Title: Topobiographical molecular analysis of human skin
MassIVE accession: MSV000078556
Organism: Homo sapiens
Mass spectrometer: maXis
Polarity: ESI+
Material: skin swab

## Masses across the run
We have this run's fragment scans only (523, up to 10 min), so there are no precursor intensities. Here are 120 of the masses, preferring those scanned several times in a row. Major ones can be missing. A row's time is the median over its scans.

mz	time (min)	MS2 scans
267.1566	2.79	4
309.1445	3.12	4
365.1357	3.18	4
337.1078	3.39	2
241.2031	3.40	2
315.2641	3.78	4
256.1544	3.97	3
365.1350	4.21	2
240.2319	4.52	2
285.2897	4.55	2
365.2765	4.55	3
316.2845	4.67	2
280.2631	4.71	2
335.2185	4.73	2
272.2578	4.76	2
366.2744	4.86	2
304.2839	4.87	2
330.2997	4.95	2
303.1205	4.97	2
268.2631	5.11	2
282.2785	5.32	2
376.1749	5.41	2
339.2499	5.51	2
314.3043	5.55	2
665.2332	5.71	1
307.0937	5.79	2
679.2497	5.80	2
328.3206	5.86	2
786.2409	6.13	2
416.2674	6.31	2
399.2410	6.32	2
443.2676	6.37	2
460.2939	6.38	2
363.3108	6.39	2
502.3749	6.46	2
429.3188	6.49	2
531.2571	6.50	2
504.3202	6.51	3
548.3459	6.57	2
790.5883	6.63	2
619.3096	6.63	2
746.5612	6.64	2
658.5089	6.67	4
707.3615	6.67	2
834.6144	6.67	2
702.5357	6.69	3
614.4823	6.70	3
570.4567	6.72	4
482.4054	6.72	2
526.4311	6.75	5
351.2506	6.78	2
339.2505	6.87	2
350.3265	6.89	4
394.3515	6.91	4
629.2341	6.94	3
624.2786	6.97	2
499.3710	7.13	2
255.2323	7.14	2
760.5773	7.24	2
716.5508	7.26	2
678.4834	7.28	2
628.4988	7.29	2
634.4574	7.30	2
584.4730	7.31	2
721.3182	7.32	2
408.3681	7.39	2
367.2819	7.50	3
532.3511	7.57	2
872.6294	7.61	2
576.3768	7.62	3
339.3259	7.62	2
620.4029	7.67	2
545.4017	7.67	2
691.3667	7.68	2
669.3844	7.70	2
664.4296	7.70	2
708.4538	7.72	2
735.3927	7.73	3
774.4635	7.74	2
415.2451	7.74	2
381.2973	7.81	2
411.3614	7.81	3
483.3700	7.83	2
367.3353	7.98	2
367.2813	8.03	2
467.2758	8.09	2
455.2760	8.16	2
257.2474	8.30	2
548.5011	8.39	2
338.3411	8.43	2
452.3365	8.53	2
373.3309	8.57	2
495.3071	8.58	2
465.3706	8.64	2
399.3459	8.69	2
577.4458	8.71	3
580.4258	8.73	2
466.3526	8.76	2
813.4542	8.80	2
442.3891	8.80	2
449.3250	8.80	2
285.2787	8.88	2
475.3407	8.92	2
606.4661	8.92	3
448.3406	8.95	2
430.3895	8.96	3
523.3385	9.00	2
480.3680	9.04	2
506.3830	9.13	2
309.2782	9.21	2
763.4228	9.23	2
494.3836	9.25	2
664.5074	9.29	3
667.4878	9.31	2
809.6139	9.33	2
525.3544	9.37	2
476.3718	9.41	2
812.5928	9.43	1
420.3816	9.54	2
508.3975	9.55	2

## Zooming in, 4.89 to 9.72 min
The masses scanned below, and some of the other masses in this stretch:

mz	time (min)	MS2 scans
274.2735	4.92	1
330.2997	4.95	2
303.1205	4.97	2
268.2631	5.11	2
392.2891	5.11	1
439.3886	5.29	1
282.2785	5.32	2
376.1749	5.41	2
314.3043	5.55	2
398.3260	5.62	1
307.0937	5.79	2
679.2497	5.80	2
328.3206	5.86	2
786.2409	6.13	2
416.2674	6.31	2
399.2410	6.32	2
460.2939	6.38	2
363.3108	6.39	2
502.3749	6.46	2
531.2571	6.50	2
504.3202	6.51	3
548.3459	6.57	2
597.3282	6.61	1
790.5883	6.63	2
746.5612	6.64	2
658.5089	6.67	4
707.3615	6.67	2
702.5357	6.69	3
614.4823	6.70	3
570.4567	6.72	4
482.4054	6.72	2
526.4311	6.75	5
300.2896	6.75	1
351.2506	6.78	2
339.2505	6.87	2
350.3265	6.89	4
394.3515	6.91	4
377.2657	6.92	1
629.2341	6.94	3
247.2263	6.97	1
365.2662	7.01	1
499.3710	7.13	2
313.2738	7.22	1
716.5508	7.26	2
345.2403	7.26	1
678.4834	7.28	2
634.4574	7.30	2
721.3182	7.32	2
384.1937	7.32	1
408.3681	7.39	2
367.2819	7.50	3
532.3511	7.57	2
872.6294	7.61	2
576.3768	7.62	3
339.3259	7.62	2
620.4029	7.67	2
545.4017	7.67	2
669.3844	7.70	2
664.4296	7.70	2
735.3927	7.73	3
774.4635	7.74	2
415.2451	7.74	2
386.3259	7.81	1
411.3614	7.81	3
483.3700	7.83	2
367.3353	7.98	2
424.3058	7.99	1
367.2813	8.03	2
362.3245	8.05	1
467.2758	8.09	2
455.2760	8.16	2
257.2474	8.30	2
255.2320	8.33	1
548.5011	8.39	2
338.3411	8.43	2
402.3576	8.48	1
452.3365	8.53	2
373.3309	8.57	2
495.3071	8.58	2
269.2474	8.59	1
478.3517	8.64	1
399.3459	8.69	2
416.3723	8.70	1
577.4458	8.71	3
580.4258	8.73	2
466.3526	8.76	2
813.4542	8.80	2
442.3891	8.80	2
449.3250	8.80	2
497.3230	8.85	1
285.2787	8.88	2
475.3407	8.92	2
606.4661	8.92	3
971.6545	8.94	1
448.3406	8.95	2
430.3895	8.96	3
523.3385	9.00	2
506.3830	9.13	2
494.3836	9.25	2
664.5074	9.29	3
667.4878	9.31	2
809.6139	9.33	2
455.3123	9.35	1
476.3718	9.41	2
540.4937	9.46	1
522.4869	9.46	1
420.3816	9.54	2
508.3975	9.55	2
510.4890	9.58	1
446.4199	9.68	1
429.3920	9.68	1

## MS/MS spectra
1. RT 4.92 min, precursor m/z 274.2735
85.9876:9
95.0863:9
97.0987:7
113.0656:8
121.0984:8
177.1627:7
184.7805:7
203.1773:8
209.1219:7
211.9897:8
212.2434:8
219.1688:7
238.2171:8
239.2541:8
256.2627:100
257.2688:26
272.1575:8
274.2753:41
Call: Ion C16H36NO2+, likely [M+H]+ of C16H35NO2; structure open.
Peak assignments:
274.2753 = C16H36NO2+ precursor
256.2627 = C16H34NO+ loss of H2O
97.0987 = C7H13+
95.0863 = C7H11+

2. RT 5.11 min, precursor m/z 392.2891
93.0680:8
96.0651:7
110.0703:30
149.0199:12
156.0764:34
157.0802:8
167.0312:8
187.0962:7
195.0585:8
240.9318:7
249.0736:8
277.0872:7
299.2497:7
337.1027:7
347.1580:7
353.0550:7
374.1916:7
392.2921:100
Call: Ion C22H38N3O3+, likely [M+H]+ of C22H37N3O3; structure open. A better scan would help confirm this.
Peak assignments:
392.2921 = C22H38N3O3+ precursor
299.2497 = C20H31N2+ loss of C2H7NO3
156.0764 = C6H10N3O2+
110.0703 = C5H8N3+
93.0680 = C7H9+

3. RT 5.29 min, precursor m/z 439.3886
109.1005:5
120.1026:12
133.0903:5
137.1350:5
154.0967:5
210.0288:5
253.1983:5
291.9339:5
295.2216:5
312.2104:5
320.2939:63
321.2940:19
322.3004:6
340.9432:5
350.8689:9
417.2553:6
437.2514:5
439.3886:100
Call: [M]+ of C26H51N2O3; probably CCCCCC=CCC=CCCCCCCCC(=O)NCCC[N+](C)(C)CC(O)CO or a near isomer. Class: Fatty Acyls. A better scan would help confirm this.
Peak assignments:
439.3886 = C26H51N2O3+ precursor
320.2939 = C21H38NO+
295.2216 = C18H31O3+
120.1026 = C5H14NO2+
109.1005 = C8H13+

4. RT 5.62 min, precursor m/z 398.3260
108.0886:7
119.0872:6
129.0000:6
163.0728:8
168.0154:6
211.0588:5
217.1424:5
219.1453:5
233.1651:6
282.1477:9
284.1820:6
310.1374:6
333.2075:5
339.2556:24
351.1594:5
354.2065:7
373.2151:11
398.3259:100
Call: Best ion formula, uncertain: C23H44NO4+. A better scan would help confirm this.

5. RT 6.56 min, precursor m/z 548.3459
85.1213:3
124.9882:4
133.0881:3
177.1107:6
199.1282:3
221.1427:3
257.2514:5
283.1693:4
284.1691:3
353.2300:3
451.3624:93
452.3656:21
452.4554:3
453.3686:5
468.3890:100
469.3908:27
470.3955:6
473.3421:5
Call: Best ion formula, uncertain: C24H54NO10S+.

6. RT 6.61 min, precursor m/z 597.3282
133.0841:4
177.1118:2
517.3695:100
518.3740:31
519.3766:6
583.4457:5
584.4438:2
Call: [M+Na]+ of C26H54O11S; probably CCCCCCCCCCCCOCCOCCOCCOCCOCCOCCOCCOS(=O)(=O)O or a near isomer. Class: Organic sulfuric acids and derivatives.
Peak assignments:
517.3695 = C26H54NaO8+ loss of SO3

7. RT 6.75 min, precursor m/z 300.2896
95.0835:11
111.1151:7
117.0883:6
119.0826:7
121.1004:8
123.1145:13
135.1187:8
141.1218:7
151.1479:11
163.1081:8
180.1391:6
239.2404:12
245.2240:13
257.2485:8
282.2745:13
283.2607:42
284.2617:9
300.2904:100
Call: The ion is C18H38NO2+.

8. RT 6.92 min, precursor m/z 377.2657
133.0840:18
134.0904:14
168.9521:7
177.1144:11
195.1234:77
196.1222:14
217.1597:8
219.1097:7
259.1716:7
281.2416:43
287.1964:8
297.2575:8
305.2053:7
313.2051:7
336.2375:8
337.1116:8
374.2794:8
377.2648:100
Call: The ion is C21H38NaO4+. This ion alone may not settle the call.

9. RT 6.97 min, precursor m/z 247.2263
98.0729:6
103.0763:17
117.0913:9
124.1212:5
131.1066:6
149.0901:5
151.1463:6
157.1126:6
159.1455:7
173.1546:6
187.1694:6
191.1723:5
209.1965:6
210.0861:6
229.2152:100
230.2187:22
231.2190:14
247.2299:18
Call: Best ion formula, uncertain: C14H31O3+.
Peak assignments:
229.2152 = C14H29O2+ loss of H2O
187.1694 = C11H23O2+ loss of C3H8O
173.1546 = C10H21O2+ loss of C4H10O
151.1463 = C11H19+
131.1066 = C7H15O2+
117.0913 = C6H13O2+
103.0763 = C5H11O2+

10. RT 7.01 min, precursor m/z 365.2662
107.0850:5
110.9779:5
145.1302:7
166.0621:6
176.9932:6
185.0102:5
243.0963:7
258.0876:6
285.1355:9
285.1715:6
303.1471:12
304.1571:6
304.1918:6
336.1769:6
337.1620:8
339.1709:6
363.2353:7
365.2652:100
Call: The ion is C20H38NaO4+. This ion alone may not settle the call.

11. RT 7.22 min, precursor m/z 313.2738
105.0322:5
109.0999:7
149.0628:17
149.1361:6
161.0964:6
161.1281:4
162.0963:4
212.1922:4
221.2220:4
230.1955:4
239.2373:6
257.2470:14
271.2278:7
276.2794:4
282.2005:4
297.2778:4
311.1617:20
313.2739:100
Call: Best ion formula, uncertain: C19H37O3+. This ion alone may not settle the call.

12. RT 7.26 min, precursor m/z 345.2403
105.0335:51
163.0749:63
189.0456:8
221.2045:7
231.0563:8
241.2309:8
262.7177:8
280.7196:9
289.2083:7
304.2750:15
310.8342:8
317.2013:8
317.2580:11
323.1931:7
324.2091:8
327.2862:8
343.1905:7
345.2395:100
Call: Best ion formula, uncertain: C20H34NaO3+. This ion alone may not settle the call.

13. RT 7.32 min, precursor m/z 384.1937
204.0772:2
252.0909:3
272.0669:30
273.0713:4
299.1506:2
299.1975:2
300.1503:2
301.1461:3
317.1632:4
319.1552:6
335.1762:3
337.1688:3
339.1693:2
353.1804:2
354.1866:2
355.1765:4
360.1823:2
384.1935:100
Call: [M+Na]+ of C24H27NO2; best candidate, uncertain: Octocrylene, CCCCC(CC)COC(=O)C(C#N)=C(c1ccccc1)c1ccccc1. This ion alone may not settle the call.
Peak assignments:
384.1935 = C24H27NNaO2+ precursor
339.1693 = C23H24NaO+ loss of CH3NO
272.0669 = C16H11NNaO2+

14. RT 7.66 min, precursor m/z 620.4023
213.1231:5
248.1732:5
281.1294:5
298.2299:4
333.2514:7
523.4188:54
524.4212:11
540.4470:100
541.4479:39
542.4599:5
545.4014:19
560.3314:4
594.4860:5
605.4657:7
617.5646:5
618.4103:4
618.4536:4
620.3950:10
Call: Best ion formula, uncertain: C28H62NO11S+. This ion alone may not settle the call.

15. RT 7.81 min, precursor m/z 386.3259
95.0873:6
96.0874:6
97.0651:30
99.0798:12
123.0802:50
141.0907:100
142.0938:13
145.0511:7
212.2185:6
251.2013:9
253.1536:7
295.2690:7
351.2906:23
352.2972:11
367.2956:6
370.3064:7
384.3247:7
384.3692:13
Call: Best ion formula, uncertain: C22H44NO4+.
Peak assignments:
351.2906 = C22H39O3+ loss of H2O + NH3
141.0907 = C8H13O2+
123.0802 = C8H11O+
99.0798 = C6H11O+
97.0651 = C6H9O+

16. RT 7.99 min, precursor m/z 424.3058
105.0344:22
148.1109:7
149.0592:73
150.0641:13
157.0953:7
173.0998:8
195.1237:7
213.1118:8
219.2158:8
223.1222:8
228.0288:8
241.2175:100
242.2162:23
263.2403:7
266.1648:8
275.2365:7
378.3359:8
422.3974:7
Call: Best ion formula, uncertain: C24H42NO5+.
Peak assignments:
275.2365 = C19H31O+
241.2175 = C15H29O2+
213.1118 = C11H17O4+
149.0592 = C9H9O2+
148.1109 = C10H14N+
105.0344 = C7H5O+

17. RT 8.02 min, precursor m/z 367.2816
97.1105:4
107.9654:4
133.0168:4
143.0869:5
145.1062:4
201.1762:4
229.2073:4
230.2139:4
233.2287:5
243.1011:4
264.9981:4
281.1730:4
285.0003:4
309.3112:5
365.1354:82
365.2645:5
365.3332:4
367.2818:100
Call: The ion is C20H40NaO4+. This ion alone may not settle the call.

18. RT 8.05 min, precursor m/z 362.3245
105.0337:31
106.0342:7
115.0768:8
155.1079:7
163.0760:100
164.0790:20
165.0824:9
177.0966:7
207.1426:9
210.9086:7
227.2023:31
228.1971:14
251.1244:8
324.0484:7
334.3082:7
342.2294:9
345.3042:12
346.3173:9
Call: The ion is C20H44NO4+.

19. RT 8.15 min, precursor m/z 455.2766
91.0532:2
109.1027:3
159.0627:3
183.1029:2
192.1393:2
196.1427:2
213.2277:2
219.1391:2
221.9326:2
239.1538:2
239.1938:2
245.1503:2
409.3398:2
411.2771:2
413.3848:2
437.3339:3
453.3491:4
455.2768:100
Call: Best ion formula, uncertain: C26H40NaO5+. This ion alone may not settle the call.

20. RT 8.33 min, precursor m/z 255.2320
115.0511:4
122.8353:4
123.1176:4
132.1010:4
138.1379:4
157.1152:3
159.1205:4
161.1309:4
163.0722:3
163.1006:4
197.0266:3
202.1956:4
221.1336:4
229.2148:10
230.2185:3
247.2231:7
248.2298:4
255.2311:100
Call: Best ion formula, uncertain: C16H31O2+. A better scan would help confirm this.

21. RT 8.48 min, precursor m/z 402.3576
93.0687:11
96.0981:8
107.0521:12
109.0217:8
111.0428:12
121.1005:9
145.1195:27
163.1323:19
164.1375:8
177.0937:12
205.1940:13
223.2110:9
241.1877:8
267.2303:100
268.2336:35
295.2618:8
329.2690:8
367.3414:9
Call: Ion C23H48NO4+, likely [M+NH4]+ of C23H44O4; structure open. Much of the strong signal is not assigned to this ion.

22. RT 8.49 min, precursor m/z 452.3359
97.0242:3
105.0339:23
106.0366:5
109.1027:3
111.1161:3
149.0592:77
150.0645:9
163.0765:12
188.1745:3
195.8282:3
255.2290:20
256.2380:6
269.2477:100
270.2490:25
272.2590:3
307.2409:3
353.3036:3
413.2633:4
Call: Ion C26H46NO5+, likely [M+NH4]+ of C26H42O5; structure open.
Ranked candidates for C26H42O5 [M+NH4]+:
CCCCCCCCCCCCCCC(=O)OCCOCCOC(=O)c1ccccc1 (in silico) 8%
CCCCCCCCCCCCCC(=O)OCC(C)OCCOC(=O)c1ccccc1 (in silico) 3%
other 89%
Peak assignments:
269.2477 = C17H33O2+
255.2290 = C16H31O2+
149.0592 = C9H9O2+
105.0339 = C7H5O+

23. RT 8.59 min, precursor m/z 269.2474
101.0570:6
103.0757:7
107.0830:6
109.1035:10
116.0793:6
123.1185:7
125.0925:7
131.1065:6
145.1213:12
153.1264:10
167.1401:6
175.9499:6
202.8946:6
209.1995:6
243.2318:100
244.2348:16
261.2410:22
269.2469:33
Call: Best ion formula, uncertain: C17H33O2+.
Peak assignments:
269.2469 = C17H33O2+ precursor
243.2318 = C15H31O2+ loss of C2H2
167.1401 = C11H19O+
153.1264 = C10H17O+
145.1213 = C8H17O2+
131.1065 = C7H15O2+
103.0757 = C5H11O2+

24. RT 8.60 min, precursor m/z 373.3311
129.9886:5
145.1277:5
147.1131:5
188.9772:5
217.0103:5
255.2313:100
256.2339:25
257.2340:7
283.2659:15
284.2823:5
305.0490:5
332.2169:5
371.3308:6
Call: Best ion formula, uncertain: C22H45O4+.
Ranked candidates for C22H44O4 [M+H]+:
2-(2-butoxyethoxy)ethyl tetradecanoate, CCCCCCCCCCCCCC(=O)OCCOCCOCCCC 38%
other 62%
Peak assignments:
255.2313 = C16H31O2+

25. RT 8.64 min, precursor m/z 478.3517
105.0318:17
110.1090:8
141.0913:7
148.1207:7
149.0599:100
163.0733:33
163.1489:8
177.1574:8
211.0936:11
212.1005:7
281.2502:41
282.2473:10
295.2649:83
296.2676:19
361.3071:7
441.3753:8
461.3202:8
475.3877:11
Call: Best ion formula, uncertain: C28H48NO5+.
Peak assignments:
461.3202 = C28H45O5+ loss of NH3
361.3071 = C24H41O2+
295.2649 = C19H35O2+
211.0936 = C11H15O4+
163.1489 = C12H19+
163.0733 = C10H11O2+
149.0599 = C9H9O2+
141.0913 = C8H13O2+
105.0318 = C7H5O+

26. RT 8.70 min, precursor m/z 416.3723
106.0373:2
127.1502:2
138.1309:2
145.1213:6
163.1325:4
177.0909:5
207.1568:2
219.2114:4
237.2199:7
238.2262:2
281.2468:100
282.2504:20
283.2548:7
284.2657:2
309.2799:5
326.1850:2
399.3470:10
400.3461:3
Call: Ion C24H50NO4+, likely [M+NH4]+ of C24H46O4; structure open. Much of the strong signal is not assigned to this ion.

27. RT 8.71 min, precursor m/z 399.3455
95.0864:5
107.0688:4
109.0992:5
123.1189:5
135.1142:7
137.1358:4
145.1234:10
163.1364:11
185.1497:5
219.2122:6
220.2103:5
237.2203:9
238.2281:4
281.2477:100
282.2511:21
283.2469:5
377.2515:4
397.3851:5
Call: Appears at about the same time as scan 26, and together they fit one molecule, C24H46O4, as [M+NH4]+ there and [M+H]+ here. The ion is then C24H47O4+.
Ranked candidates for C24H46O4 [M+H]+:
Dilauroyl peroxide, CCCCCCCCCCCC(=O)OOC(=O)CCCCCCCCCCC 9%
propan-2-yl (Z)-2-(2-hydroxypropoxy)octadec-9-enoate, CCCCCCCCC=CCCCCCCC(OCC(C)O)C(=O)OC(C)C 5%
other 86%
Peak assignments:
281.2477 = C18H33O2+
237.2203 = C16H29O+
135.1142 = C10H15+
109.0992 = C8H13+
95.0864 = C7H11+

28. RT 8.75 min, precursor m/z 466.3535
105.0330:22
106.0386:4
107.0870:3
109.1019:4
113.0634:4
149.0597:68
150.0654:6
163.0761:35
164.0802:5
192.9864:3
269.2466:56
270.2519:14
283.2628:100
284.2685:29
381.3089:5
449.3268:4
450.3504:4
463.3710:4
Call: Tentatively 2-(2-hexadecanoyloxyethoxy)ethyl benzoate, CCCCCCCCCCCCCCCC(=O)OCCOCCOC(=O)c1ccccc1 or a related isomer (C27H44O5, [M+NH4]+). Class: Benzene and substituted derivatives.
Peak assignments:
283.2628 = C18H35O2+
269.2466 = C17H33O2+
163.0761 = C10H11O2+
149.0597 = C9H9O2+
105.0330 = C7H5O+

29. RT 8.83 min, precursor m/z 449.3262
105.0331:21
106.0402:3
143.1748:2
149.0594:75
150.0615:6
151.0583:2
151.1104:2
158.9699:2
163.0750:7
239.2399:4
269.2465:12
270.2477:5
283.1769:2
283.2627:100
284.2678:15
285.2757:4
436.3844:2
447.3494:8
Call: Comes out with scan 28, and together they fit one molecule, C27H44O5, as [M+NH4]+ there and [M+H]+ here. [M+H]+ of C27H44O5; probably 2-(2-hexadecanoyloxyethoxy)ethyl benzoate, CCCCCCCCCCCCCCCC(=O)OCCOCCOC(=O)c1ccccc1 or a near isomer. Class: Benzene and substituted derivatives.
Peak assignments:
283.2627 = C18H35O2+
269.2465 = C17H33O2+
163.0750 = C10H11O2+
149.0594 = C9H9O2+
105.0331 = C7H5O+

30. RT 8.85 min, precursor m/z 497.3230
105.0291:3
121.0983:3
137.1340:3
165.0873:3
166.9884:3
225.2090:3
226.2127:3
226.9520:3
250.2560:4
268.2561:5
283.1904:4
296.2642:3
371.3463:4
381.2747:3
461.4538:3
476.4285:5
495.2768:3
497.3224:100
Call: Best ion formula, uncertain: C29H46NaO5+. This ion alone may not settle the call.

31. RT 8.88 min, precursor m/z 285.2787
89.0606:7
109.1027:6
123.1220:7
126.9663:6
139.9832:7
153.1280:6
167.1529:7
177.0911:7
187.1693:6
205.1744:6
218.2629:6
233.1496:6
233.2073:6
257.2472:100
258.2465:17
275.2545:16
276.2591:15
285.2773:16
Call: Tentatively ethyl hexadecanoate, CCCCCCCCCCCCCCCC(=O)OCC or a related isomer (C18H36O2, [M+H]+).
Peak assignments:
285.2773 = C18H37O2+ precursor
257.2472 = C16H33O2+ loss of C2H4
187.1693 = C11H23O2+ loss of C7H14
153.1280 = C10H17O+

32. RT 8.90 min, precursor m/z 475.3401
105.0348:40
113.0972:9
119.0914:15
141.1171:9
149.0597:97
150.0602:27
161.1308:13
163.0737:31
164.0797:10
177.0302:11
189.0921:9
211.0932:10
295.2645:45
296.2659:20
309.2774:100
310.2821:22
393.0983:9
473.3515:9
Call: Tentatively 2-[2-[(Z)-octadec-9-enoyl]oxyethoxy]ethyl benzoate, CCCCCCCCC=CCCCCCCCC(=O)OCCOCCOC(=O)c1ccccc1 or a related isomer (C29H46O5, [M+H]+).
Peak assignments:
309.2774 = C20H37O2+
295.2645 = C19H35O2+
211.0932 = C11H15O4+
189.0921 = C12H13O2+
163.0737 = C10H11O2+
161.1308 = C12H17+
149.0597 = C9H9O2+
113.0972 = C7H13O+
105.0348 = C7H5O+

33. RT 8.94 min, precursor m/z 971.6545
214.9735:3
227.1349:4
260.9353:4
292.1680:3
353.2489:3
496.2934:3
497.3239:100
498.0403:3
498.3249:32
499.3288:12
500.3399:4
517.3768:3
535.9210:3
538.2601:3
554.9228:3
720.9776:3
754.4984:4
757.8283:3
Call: Comes out with scan 32, and together they fit one molecule, C29H46O5, as [M+H]+ there and [2M+Na]+ here. The ion is then C58H92NaO10+.

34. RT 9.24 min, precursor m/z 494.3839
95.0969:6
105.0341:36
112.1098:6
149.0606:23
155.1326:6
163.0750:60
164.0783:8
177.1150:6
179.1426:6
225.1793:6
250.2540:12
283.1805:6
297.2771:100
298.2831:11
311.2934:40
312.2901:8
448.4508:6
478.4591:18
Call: Ion C29H52NO5+, likely [M+NH4]+ of C29H48O5; structure open. Class: Benzene and substituted derivatives. A better scan would help confirm this.
Ranked candidates for C29H48O5 [M+NH4]+:
CCCCCCCCCCCCCCCC(=O)OCC(C)OCC(C)OC(=O)c1ccccc1 (in silico) 15%
other 85%
Peak assignments:
312.2901 = C19H38NO2+
311.2934 = C20H39O2+
297.2771 = C19H37O2+
250.2540 = C17H32N+
179.1426 = C12H19O+
163.0750 = C10H11O2+
149.0606 = C9H9O2+
105.0341 = C7H5O+

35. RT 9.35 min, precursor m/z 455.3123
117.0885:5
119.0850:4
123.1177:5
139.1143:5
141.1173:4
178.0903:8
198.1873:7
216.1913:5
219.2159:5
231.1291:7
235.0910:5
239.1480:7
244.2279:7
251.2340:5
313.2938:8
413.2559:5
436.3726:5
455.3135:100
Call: Best ion formula, uncertain: C27H44NaO4+. This ion alone may not settle the call.

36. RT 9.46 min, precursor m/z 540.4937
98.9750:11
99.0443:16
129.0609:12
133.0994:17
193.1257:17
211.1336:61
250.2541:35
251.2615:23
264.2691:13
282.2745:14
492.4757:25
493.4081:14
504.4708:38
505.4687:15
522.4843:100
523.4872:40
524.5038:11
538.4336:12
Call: Best ion formula, uncertain: C33H66NO4+.
Peak assignments:
522.4843 = C33H64NO3+ loss of H2O
504.4708 = C33H62NO2+ loss of 2 H2O
492.4757 = C32H62NO2+ loss of CH4O2
282.2745 = C18H36NO+
264.2691 = C18H34N+
250.2541 = C17H32N+
211.1336 = C12H19O3+
133.0994 = C10H13+
99.0443 = C5H7O2+

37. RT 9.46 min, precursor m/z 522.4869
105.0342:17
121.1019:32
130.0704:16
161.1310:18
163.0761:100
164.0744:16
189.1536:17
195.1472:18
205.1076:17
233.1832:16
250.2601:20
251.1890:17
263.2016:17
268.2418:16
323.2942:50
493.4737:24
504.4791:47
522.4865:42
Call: Best ion formula, uncertain: C33H64NO3+. This ion alone may not settle the call.
Peak assignments:
522.4865 = C33H64NO3+ precursor
504.4791 = C33H62NO2+ loss of H2O
323.2942 = C21H39O2+
263.2016 = C17H27O2+
163.0761 = C10H11O2+
161.1310 = C12H17+
121.1019 = C9H13+
105.0342 = C7H5O+

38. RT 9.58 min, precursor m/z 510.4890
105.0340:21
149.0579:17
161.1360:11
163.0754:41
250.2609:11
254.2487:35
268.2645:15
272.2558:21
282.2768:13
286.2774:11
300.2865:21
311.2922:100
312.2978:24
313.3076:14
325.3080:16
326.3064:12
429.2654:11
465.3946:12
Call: Best ion formula, uncertain: C32H64NO3+.
Peak assignments:
326.3064 = C20H40NO2+
325.3080 = C21H41O2+
313.3076 = C20H41O2+
311.2922 = C20H39O2+
300.2865 = C18H38NO2+
282.2768 = C18H36NO+
272.2558 = C16H34NO2+
268.2645 = C17H34NO+
254.2487 = C16H32NO+
105.0340 = C7H5O+

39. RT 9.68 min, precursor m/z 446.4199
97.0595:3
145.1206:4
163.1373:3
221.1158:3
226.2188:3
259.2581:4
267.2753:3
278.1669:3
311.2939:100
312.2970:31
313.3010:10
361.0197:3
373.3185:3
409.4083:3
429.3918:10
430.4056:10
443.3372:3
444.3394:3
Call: Best ion formula, uncertain: C26H56NO4+. This ion alone may not settle the call. Much of the strong signal is not assigned to this ion.

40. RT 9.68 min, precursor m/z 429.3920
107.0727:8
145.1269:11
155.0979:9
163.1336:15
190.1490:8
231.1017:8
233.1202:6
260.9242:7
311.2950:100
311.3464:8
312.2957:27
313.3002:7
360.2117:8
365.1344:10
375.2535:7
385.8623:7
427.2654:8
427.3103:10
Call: Ion C26H53O4+, likely [M+H]+ of C26H52O4; structure open. Class: Fatty Acyls. A better scan would help confirm this.
Ranked candidates for C26H52O4 [M+H]+:
2-(2-butoxyethoxy)ethyl octadecanoate, CCCCCCCCCCCCCCCCCC(=O)OCCOCCOCCCC 43%
2-(2-butoxyethoxy)ethyl 2-heptylundecanoate, CCCCCCCCCC(CCCCCCC)C(=O)OCCOCCOCCCC 4%
other 53%
Peak assignments:
311.2950 = C20H39O2+
163.1336 = C8H19O3+

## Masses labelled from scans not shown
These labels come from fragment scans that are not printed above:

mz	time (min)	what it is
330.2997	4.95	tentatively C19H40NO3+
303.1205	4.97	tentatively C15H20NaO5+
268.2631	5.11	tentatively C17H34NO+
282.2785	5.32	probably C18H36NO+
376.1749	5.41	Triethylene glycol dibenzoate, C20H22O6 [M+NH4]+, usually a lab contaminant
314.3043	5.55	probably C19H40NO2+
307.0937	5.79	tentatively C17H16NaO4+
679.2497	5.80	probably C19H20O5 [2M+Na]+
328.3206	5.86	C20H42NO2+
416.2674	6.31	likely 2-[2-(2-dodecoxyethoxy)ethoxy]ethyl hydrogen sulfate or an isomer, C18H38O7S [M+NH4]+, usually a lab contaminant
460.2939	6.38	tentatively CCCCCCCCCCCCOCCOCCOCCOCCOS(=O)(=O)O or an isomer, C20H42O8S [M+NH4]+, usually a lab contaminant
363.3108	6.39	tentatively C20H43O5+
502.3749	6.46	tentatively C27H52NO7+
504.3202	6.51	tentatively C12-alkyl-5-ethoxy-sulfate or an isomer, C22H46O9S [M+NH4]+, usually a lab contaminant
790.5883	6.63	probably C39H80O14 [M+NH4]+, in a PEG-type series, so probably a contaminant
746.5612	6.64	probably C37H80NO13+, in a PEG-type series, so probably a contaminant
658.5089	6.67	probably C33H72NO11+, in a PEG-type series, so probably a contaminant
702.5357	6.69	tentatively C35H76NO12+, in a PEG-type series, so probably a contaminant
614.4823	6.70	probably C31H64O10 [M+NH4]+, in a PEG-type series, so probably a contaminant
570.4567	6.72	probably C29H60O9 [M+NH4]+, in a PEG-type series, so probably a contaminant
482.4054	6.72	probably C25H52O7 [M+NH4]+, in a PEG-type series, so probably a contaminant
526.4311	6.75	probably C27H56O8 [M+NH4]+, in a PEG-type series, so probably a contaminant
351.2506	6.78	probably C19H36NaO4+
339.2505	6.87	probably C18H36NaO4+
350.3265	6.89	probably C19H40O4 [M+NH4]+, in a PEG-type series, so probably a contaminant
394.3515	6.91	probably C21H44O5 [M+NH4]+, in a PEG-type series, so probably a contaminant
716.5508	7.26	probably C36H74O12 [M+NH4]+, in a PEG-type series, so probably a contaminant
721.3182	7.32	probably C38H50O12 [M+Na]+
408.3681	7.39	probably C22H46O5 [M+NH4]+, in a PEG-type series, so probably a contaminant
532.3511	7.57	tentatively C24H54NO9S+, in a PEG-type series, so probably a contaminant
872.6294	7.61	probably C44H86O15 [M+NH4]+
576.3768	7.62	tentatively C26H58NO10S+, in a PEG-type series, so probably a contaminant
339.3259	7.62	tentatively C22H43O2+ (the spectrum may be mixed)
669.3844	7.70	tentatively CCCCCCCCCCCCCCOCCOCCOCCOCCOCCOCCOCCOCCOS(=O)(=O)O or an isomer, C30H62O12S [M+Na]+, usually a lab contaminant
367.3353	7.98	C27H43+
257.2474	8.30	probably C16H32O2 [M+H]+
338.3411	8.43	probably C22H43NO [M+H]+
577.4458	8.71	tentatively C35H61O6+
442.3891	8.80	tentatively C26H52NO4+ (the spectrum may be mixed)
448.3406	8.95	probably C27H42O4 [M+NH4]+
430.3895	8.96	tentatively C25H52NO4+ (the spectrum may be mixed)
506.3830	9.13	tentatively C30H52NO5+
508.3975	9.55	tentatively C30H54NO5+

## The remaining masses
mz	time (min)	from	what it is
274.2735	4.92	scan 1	probably C16H35NO2 [M+H]+
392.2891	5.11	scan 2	probably C22H37N3O3 [M+H]+
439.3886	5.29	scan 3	likely CCCCCC=CCC=CCCCCCCCC(=O)NCCC[N+](C)(C)CC(O)CO or an isomer, C26H51N2O3 [M]+, usually a lab contaminant
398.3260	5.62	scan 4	tentatively C23H44NO4+
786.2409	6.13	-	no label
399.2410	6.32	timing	probably [M+H]+ of the molecule that gives 416.2674 (C18H38O7S), usually a lab contaminant
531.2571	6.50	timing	probably [M+2Na-H]+ of the molecule that gives 504.3202 (tentatively C12-alkyl-5-ethoxy-sulfate or an isomer), usually a lab contaminant
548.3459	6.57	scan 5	tentatively C24H54NO10S+, in a PEG-type series, so probably a contaminant
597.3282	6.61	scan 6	likely CCCCCCCCCCCCOCCOCCOCCOCCOCCOCCOCCOS(=O)(=O)O or an isomer, C26H54O11S [M+Na]+, usually a lab contaminant
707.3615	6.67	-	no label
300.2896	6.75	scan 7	probably C18H38NO2+
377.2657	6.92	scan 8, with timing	probably C21H38NaO4+, though it may just be [M+2Na-H]+ of the molecule that gives 350.3265 (C19H40O4)
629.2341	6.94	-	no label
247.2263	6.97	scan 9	tentatively C14H31O3+
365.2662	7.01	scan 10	probably C20H38NaO4+
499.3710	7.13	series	probably a PEG-type polymer or detergent, one of a series with steps of C2H4O
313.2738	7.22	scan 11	tentatively C19H37O3+
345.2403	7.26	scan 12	tentatively C20H34NaO3+
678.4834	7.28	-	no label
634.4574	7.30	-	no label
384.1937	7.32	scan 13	tentatively Octocrylene, C24H27NO2 [M+Na]+, usually a lab contaminant
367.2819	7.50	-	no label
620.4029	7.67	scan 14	tentatively C28H62NO11S+, in a PEG-type series, so probably a contaminant
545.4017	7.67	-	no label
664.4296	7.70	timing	probably [M+NH4]+ of the molecule that gives 669.3844 (C30H62O12S), usually a lab contaminant
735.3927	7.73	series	probably a PEG-type polymer or detergent, one of a series with steps of C2H4O
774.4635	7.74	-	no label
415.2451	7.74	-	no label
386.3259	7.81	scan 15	tentatively C22H44NO4+
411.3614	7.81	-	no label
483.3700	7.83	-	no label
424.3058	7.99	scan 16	tentatively C24H42NO5+
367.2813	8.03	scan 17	probably C20H40NaO4+
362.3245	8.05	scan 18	probably C20H44NO4+
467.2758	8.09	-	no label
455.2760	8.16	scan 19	tentatively C26H40NaO5+
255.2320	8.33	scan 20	tentatively C16H31O2+
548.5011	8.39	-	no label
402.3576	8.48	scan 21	probably C23H44O4 [M+NH4]+ (the spectrum may be mixed)
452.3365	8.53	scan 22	probably C26H42O5 [M+NH4]+
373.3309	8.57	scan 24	tentatively C22H45O4+
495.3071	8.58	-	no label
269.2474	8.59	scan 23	tentatively C17H33O2+
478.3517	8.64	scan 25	tentatively C28H48NO5+
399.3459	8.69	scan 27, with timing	probably [M+H]+ of the molecule that gives 416.3723 (C24H46O4)
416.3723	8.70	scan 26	probably C24H46O4 [M+NH4]+ (the spectrum may be mixed)
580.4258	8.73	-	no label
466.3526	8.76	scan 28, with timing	probably [M+NH4]+ of the molecule that gives 449.3250 (likely 2-(2-hexadecanoyloxyethoxy)ethyl benzoate or an isomer), usually a lab contaminant
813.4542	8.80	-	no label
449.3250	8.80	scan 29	likely 2-(2-hexadecanoyloxyethoxy)ethyl benzoate or an isomer, C27H44O5 [M+H]+, usually a lab contaminant
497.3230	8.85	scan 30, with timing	probably [M+Na]+ of the molecule that gives 475.3407 (C29H46O5), usually a lab contaminant
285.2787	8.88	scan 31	tentatively ethyl hexadecanoate or an isomer, C18H36O2 [M+H]+
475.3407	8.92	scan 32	tentatively 2-[2-[(Z)-octadec-9-enoyl]oxyethoxy]ethyl benzoate or an isomer, C29H46O5 [M+H]+, usually a lab contaminant
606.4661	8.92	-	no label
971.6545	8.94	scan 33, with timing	probably [2M+Na]+ of the molecule that gives 475.3407 (C29H46O5), usually a lab contaminant
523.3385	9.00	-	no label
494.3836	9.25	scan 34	probably C29H48O5 [M+NH4]+
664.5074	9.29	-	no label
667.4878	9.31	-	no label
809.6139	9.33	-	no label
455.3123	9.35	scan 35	tentatively C27H44NaO4+
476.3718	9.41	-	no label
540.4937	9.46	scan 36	tentatively C33H66NO4+
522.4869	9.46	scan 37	tentatively C33H64NO3+
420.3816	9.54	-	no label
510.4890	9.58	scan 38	tentatively C32H64NO3+
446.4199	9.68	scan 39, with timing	probably [M+NH4]+ of the molecule that gives 429.3920 (C26H52O4)
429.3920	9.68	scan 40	probably C26H52O4 [M+H]+

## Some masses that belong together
- At 6.31 min, 2 masses probably come from one molecule, likely 2-[2-(2-dodecoxyethoxy)ethoxy]ethyl hydrogen sulfate or an isomer (C18H38O7S), usually a lab contaminant: 416.2674 [M+NH4]+ and 399.2410 [M+H]+.
- At 6.51 min, 2 masses probably come from one molecule, tentatively C12-alkyl-5-ethoxy-sulfate or an isomer (C22H46O9S), usually a lab contaminant: 504.3202 [M+NH4]+ and 531.2571 [M+2Na-H]+.
- At 7.70 min, 2 masses probably come from one molecule, tentatively CCCCCCCCCCCCCCOCCOCCOCCOCCOCCOCCOCCOCCOS(=O)(=O)O or an isomer (C30H62O12S), usually a lab contaminant: 669.3844 [M+Na]+ and 664.4296 [M+NH4]+.
- At 8.70 min, 2 masses probably come from one molecule, C24H46O4: 416.3723 [M+NH4]+ and 399.3459 [M+H]+.
- At 8.80 min, 2 masses probably come from one molecule, likely 2-(2-hexadecanoyloxyethoxy)ethyl benzoate or an isomer (C27H44O5), usually a lab contaminant: 449.3250 [M+H]+ and 466.3526 [M+NH4]+.
- At 8.92 min, 3 masses probably come from one molecule, tentatively 2-[2-[(Z)-octadec-9-enoyl]oxyethoxy]ethyl benzoate or an isomer (C29H46O5), usually a lab contaminant: 475.3407 [M+H]+, 497.3230 [M+Na]+ and 971.6545 [2M+Na]+.
- At 9.68 min, 2 masses probably come from one molecule, C26H52O4: 429.3920 [M+H]+ and 446.4199 [M+NH4]+.